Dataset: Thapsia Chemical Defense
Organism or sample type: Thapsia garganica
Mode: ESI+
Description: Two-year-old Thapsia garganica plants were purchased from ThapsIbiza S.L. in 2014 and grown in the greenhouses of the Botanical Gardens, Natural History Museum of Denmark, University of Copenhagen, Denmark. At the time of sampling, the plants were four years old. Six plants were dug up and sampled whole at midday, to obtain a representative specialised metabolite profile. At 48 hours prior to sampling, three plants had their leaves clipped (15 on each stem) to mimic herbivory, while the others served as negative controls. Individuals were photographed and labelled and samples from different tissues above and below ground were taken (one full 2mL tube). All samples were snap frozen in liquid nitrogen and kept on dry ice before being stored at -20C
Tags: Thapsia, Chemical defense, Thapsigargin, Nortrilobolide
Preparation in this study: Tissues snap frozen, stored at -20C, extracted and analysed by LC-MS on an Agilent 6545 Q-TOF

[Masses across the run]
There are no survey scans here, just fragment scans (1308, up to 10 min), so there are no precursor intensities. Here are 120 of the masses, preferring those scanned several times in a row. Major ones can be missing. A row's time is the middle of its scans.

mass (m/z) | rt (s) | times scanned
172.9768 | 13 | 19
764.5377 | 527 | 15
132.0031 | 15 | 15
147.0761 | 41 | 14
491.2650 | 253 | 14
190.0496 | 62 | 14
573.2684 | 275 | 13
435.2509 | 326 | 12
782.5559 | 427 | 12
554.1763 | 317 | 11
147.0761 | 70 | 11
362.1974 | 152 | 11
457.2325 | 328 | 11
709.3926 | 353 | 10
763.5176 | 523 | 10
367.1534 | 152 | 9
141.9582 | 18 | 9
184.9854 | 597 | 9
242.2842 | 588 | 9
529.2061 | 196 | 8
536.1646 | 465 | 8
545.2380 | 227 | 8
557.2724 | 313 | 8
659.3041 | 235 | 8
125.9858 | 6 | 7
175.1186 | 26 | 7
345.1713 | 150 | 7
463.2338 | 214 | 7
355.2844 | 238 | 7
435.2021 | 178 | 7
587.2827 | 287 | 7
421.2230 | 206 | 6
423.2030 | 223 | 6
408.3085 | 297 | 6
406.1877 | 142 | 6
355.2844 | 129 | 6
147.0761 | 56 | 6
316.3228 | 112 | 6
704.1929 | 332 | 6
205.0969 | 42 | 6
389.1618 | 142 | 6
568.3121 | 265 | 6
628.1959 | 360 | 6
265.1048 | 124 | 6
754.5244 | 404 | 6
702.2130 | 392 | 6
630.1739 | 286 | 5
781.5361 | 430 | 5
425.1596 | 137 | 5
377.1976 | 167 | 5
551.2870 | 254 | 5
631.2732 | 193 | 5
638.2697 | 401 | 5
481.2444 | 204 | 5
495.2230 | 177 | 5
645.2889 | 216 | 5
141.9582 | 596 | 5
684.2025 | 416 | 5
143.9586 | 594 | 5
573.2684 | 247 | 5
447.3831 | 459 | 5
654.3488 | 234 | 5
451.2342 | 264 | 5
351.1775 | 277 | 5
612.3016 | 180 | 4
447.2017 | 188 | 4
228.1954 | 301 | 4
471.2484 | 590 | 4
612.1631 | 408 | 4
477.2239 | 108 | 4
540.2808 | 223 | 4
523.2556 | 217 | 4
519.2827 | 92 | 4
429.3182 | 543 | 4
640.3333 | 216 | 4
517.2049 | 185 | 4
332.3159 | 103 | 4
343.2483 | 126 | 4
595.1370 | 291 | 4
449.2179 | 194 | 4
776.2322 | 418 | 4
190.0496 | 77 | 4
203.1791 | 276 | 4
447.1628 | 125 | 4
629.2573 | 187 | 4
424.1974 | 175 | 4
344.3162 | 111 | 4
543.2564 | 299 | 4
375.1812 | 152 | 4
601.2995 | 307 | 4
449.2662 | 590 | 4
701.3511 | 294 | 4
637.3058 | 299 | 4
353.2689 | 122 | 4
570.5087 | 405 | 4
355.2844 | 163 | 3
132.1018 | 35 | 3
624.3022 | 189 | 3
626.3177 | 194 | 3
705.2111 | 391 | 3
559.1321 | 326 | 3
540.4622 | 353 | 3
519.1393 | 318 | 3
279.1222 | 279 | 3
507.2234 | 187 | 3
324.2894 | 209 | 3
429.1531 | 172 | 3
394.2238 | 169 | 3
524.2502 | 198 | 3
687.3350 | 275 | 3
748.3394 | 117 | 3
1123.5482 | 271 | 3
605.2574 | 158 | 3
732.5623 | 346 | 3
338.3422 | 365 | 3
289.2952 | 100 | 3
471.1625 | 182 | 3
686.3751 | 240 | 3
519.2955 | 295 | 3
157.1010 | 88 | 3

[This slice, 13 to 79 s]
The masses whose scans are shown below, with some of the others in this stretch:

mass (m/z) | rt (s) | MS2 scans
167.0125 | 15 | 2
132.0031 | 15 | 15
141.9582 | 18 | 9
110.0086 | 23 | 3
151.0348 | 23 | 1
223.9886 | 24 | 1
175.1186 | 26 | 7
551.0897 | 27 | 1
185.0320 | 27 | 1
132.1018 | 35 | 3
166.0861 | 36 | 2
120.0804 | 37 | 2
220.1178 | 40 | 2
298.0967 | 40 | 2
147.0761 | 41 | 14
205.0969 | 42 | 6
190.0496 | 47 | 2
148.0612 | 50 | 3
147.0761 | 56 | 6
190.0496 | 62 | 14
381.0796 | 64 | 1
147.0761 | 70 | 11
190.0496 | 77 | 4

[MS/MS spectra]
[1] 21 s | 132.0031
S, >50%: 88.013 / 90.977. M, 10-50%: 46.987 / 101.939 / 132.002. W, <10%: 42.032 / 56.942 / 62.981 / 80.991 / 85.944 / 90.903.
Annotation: Probably not a sample metabolite as such: salt cluster ion, C3H4NO2Na2+. A better scan would help confirm this. Estimated probability 0.95.

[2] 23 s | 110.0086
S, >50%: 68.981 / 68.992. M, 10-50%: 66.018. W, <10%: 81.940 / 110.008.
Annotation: Tentative composition CH4NO5+. Much of the strong signal is not assigned to this ion.

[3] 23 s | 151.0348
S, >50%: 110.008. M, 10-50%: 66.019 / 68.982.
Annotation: Tentative composition C3H7N2O5+. Another ion of the same compound would help confirm this. Estimated probability 0.73.
Annotated peaks: 110.008: CH4NO5+

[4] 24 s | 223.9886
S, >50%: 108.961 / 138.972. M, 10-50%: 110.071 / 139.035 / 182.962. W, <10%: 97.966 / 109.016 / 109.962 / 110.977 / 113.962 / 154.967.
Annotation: Reads as inorganic or metal-containing ion. Estimated probability 0.80.

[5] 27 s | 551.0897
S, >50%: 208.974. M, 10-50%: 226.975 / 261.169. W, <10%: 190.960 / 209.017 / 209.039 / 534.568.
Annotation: Reads as inorganic or metal-containing ion. Estimated probability 0.65.

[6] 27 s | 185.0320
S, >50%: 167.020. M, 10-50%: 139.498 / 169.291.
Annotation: Composition C5H10KN2O3+; not identified further. Another ion of the same compound would help confirm this.

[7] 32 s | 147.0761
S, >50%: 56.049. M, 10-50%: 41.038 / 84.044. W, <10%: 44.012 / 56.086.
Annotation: [M+H]+ of C5H10N2O3, probably Glutamine, NC(=O)CCC(N)C(=O)O. Estimated probability 0.88. Class: Carboxylic acids and derivatives.
Possible structures for C5H10N2O3 [M+H]+ (probability): Glutamine, NC(=O)CCC(N)C(=O)O 0.88; not listed 0.12
Annotated peaks: 41.038: C3H5+; 56.049: C3H6N+; 84.044: C4H6NO+

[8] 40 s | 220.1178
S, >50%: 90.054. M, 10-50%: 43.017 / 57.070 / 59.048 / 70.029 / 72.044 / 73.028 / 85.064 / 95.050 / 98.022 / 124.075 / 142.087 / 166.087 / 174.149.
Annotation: [M+H]+ of C9H17NO5, probably pantothenic acid, CC(C)(CO)C(O)C(=O)NCCC(=O)O. Estimated probability 0.83.
Possible structures for C9H17NO5 [M+H]+ (probability): pantothenic acid, CC(C)(CO)C(O)C(=O)NCCC(=O)O 0.83; not listed 0.17
Annotated peaks: 43.017: C2H3O+; 57.070: C4H9+; 59.048: C3H7O+; 70.029: C3H4NO+; 72.044: C3H6NO+; 73.028: C3H5O2+; 85.064: C5H9O+; 90.054: C3H8NO2+; 124.075: C7H10NO+

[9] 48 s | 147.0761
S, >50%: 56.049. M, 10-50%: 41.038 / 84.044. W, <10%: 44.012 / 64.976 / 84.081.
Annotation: [M+H]+ of Glutamine (C5H10N2O3); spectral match. N=C(O)CCC(N)C(=O)O. (Carboxylic acids and derivatives).
Annotated peaks: 41.038: C3H5+; 44.012: CH2NO+; 56.049: C3H6N+; 84.044: C4H6NO+

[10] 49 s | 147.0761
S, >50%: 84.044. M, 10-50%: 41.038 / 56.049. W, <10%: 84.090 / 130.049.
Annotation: Neutral formula C5H10N2O3 ([M+H]+); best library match Glutamine, SMILES N=C(O)CCC(N)C(=O)O. Class: Organic acids and derivatives / Carboxylic acids and derivatives.
Annotated peaks: 41.038: C3H5+; 56.049: C3H6N+; 84.044: C4H6NO+; 130.049: C5H8NO3+

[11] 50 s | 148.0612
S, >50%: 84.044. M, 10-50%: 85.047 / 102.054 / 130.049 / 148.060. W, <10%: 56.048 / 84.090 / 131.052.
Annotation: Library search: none. No formula scored well. Neutral losses: CH2O2 to 102.054, CH2O2 + H2O to 84.044. Small ions: 130.049 C5H8NO3+, 102.054 C4H8NO2+, 84.044 C4H6NO+. Often a marker: 84.044 (glutamate or glutamine fragment); isomers are possible.

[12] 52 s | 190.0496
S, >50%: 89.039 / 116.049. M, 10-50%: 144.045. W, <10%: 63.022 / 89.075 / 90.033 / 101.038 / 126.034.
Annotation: Level 2: Kynurenic acid | C10H7NO3 | [M+H]+ | O=C(O)c1cc(O)c2ccccc2n1. Compound class: Organoheterocyclic compounds / Quinolines and derivatives.
Annotated peaks: 63.022: C5H3+; 89.039: C7H5+; 90.033: C6H4N+; 101.038: C8H5+; 116.049: C8H6N+; 144.045: C9H6NO+

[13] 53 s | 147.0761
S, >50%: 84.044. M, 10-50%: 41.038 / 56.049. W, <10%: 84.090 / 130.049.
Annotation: [M+H]+ of C5H10N2O3: Glutamine, NC(=O)CCC(N)C(=O)O. Estimated probability 0.94. Class: Carboxylic acids and derivatives.
Possible structures for C5H10N2O3 [M+H]+ (probability): Glutamine, NC(=O)CCC(N)C(=O)O 0.94; not listed 0.06
Annotated peaks: 41.038: C3H5+; 56.049: C3H6N+; 84.044: C4H6NO+; 130.049: C5H8NO3+

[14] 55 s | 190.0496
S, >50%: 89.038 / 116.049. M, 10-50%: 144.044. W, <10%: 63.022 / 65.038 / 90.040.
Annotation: [M+H]+ of Kynurenic acid (C10H7NO3); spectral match. O=C(O)c1cc(O)c2ccccc2n1. Belongs to Organoheterocyclic compounds / Quinolines and derivatives.
Annotated peaks: 63.022: C5H3+; 65.038: C5H5+; 89.038: C7H5+; 116.049: C8H6N+; 144.044: C9H6NO+

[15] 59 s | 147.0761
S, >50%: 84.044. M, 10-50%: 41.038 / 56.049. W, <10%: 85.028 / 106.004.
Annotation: Neutral formula C5H10N2O3 ([M+H]+); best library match Glutamine, SMILES N=C(O)CCC(N)C(=O)O. Compound class: Carboxylic acids and derivatives.
Annotated peaks: 41.038: C3H5+; 56.049: C3H6N+; 84.044: C4H6NO+; 85.028: C4H5O2+

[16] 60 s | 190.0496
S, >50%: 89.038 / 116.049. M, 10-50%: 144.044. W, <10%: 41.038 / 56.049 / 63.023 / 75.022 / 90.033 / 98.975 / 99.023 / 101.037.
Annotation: Putatively Kynurenic acid (C10H7NO3, [M+H]+): c1(O)cc(C(=O)O)nc2ccccc12. Class: Quinolines and derivatives.
Annotated peaks: 63.023: C5H3+; 89.038: C7H5+; 90.033: C6H4N+; 116.049: C8H6N+; 144.044: C9H6NO+

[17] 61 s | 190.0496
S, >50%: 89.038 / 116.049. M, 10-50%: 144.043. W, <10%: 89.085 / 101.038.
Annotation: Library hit: Kynurenic acid; C10H7NO3; [M+H]+; O=C(O)c1cc(O)c2ccccc2n1. (Organoheterocyclic compounds / Quinolines and derivatives).
Annotated peaks: 89.038: C7H5+; 101.038: C8H5+; 116.049: C8H6N+; 144.043: C9H6NO+

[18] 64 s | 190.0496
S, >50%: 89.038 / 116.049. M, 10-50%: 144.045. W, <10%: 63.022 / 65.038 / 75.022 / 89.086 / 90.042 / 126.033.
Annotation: Kynurenic acid, C10H7NO3, [M+H]+, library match (level 2). SMILES O=C(O)c1cc(O)c2ccccc2n1. Belongs to Quinolines and derivatives.
Annotated peaks: 63.022: C5H3+; 65.038: C5H5+; 89.038: C7H5+; 116.049: C8H6N+; 144.045: C9H6NO+

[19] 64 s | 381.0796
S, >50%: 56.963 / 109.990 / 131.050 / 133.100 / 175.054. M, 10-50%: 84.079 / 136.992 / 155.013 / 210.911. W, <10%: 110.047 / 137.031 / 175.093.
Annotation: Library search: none. No formula scored well. Small ions: 133.100 C10H13+.

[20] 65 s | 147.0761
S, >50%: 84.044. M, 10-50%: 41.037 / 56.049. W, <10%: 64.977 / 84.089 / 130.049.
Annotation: Neutral formula C5H10N2O3 ([M+H]+); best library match Glutamine, SMILES N=C(O)CCC(N)C(=O)O. (Organic acids and derivatives / Carboxylic acids and derivatives).
Annotated peaks: 56.049: C3H6N+; 84.044: C4H6NO+; 130.049: C5H8NO3+

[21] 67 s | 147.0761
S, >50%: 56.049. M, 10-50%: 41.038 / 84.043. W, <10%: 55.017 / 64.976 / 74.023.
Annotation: [M+H]+ of C5H10N2O3, probably Glutamine, NC(=O)CCC(N)C(=O)O. Estimated probability 0.88. Class: Carboxylic acids and derivatives.
Possible structures for C5H10N2O3 [M+H]+ (probability): Glutamine, NC(=O)CCC(N)C(=O)O 0.88; not listed 0.12
Annotated peaks: 41.038: C3H5+; 56.049: C3H6N+

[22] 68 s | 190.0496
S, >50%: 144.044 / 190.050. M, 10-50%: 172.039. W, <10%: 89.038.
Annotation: [M+H]+ of C10H7NO3, probably Kynurenic acid, O=C(O)c1cc(=O)c2ccccc2[nH]1. Estimated probability 0.78.
Possible structures for C10H7NO3 [M+H]+ (probability): Kynurenic acid, O=C(O)c1cc(=O)c2ccccc2[nH]1 0.78; 8-hydroxy-2-quinolinecarboxylic acid, O=C(O)c1ccc2cccc(O)c2n1 0.04; not listed 0.18
Annotated peaks: 144.044: C9H6NO+; 172.039: C10H6NO2+; 190.050: precursor

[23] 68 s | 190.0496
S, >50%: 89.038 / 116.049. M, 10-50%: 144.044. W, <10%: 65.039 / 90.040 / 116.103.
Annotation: Kynurenic acid, C10H7NO3, [M+H]+, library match (level 2). SMILES c12ccccc1c(O)cc(C(=O)O)n2. (Organoheterocyclic compounds > Quinolines and derivatives).
Annotated peaks: 65.039: C5H5+; 89.038: C7H5+; 116.049: C8H6N+; 144.044: C9H6NO+

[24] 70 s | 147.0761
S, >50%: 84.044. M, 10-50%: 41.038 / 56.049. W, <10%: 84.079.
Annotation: Putatively Glutamine (C5H10N2O3, [M+H]+): N=C(O)CCC(N)C(=O)O. Belongs to Organic acids and derivatives > Carboxylic acids and derivatives.
Annotated peaks: 41.038: C3H5+; 56.049: C3H6N+; 84.044: C4H6NO+

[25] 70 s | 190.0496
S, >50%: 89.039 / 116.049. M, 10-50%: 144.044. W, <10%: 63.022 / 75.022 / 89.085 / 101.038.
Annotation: C10H7NO3, seen as [M+H]+. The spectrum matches Kynurenic acid, OC(=O)c1cc(O)c2ccccc2n1 (MSI level 2). Belongs to Quinolines and derivatives.
Annotated peaks: 63.022: C5H3+; 89.039: C7H5+; 101.038: C8H5+; 116.049: C8H6N+; 144.044: C9H6NO+

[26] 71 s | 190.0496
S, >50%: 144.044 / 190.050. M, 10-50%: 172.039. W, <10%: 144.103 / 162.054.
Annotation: [M+H]+ of C10H7NO3, probably Kynurenic acid, O=C(O)c1cc(=O)c2ccccc2[nH]1. Estimated probability 0.78.
Possible structures for C10H7NO3 [M+H]+ (probability): Kynurenic acid, O=C(O)c1cc(=O)c2ccccc2[nH]1 0.78; 8-hydroxy-2-quinolinecarboxylic acid, O=C(O)c1ccc2cccc(O)c2n1 0.04; not listed 0.18
Annotated peaks: 144.044: C9H6NO+; 172.039: C10H6NO2+; 190.050: precursor

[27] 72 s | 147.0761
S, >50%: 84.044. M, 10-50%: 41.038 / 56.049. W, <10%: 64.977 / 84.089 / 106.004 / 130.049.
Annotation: Glutamine, C5H10N2O3, [M+H]+, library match (level 2). SMILES N=C(O)CCC(N)C(=O)O. Compound class: Carboxylic acids and derivatives.
Annotated peaks: 41.038: C3H5+; 56.049: C3H6N+; 84.044: C4H6NO+; 130.049: C5H8NO3+

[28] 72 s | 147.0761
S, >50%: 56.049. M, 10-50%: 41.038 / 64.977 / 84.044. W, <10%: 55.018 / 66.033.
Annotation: [M+H]+ of C5H10N2O3, probably Glutamine, NC(=O)CCC(N)C(=O)O. Estimated probability 0.87. Class: Carboxylic acids and derivatives.
Possible structures for C5H10N2O3 [M+H]+ (probability): Glutamine, NC(=O)CCC(N)C(=O)O 0.87; not listed 0.13
Annotated peaks: 41.038: C3H5+; 56.049: C3H6N+; 84.044: C4H6NO+

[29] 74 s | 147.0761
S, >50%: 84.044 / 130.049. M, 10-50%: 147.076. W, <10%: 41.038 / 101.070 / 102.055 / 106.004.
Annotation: [M+H]+, C5H10N2O3, N=C(O)CCC(N)C(=O)O, Glutamine [level 2]. Belongs to Carboxylic acids and derivatives.
Annotated peaks: 84.044: C4H6NO+; 101.070: C4H9N2O+; 102.055: C4H8NO2+; 130.049: C5H8NO3+; 147.076: precursor

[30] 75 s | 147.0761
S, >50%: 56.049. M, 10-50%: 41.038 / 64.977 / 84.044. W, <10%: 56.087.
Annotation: [M+H]+ of C5H10N2O3, probably Glutamine, NC(=O)CCC(N)C(=O)O. Estimated probability 0.87. Class: Carboxylic acids and derivatives.
Possible structures for C5H10N2O3 [M+H]+ (probability): Glutamine, NC(=O)CCC(N)C(=O)O 0.87; not listed 0.13
Annotated peaks: 41.038: C3H5+; 56.049: C3H6N+; 84.044: C4H6NO+

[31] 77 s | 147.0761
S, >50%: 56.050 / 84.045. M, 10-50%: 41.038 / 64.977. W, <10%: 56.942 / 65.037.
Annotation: C5H10N2O3, [M+H]+: Glutamine or an isomer (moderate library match). OC(=N)CCC(N)C(=O)O. Class: Organic acids and derivatives / Carboxylic acids and derivatives.
Annotated peaks: 41.038: C3H5+; 56.050: C3H6N+; 84.045: C4H6NO+

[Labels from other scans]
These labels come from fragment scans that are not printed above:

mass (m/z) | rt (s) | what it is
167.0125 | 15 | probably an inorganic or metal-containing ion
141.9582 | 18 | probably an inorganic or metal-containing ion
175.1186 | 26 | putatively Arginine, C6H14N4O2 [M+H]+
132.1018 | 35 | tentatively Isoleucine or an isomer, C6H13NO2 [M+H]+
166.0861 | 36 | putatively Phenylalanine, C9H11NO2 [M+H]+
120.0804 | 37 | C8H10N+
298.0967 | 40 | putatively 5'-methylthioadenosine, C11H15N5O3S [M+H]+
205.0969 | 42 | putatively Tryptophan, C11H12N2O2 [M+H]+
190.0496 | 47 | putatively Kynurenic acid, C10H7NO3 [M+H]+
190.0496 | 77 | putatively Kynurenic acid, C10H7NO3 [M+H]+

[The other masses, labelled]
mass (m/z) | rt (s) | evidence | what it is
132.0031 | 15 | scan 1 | probably a salt cluster ion
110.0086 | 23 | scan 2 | tentatively CH4NO5+ (the spectrum may be mixed)
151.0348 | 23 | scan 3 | tentatively C3H7N2O5+
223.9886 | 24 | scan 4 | probably an inorganic or metal-containing ion
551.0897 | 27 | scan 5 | probably an inorganic or metal-containing ion
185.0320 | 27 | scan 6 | probably C5H10KN2O3+
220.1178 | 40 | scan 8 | likely pantothenic acid, C9H17NO5 [M+H]+
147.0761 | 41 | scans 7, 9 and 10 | likely Glutamine, C5H10N2O3 [M+H]+
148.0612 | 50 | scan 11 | unknown
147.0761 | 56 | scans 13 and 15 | Glutamine, C5H10N2O3 [M+H]+
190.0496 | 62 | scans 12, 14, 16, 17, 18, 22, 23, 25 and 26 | putatively Kynurenic acid, C10H7NO3 [M+H]+
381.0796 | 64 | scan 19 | unknown
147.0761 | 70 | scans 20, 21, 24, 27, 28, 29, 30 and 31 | putatively Glutamine, C5H10N2O3 [M+H]+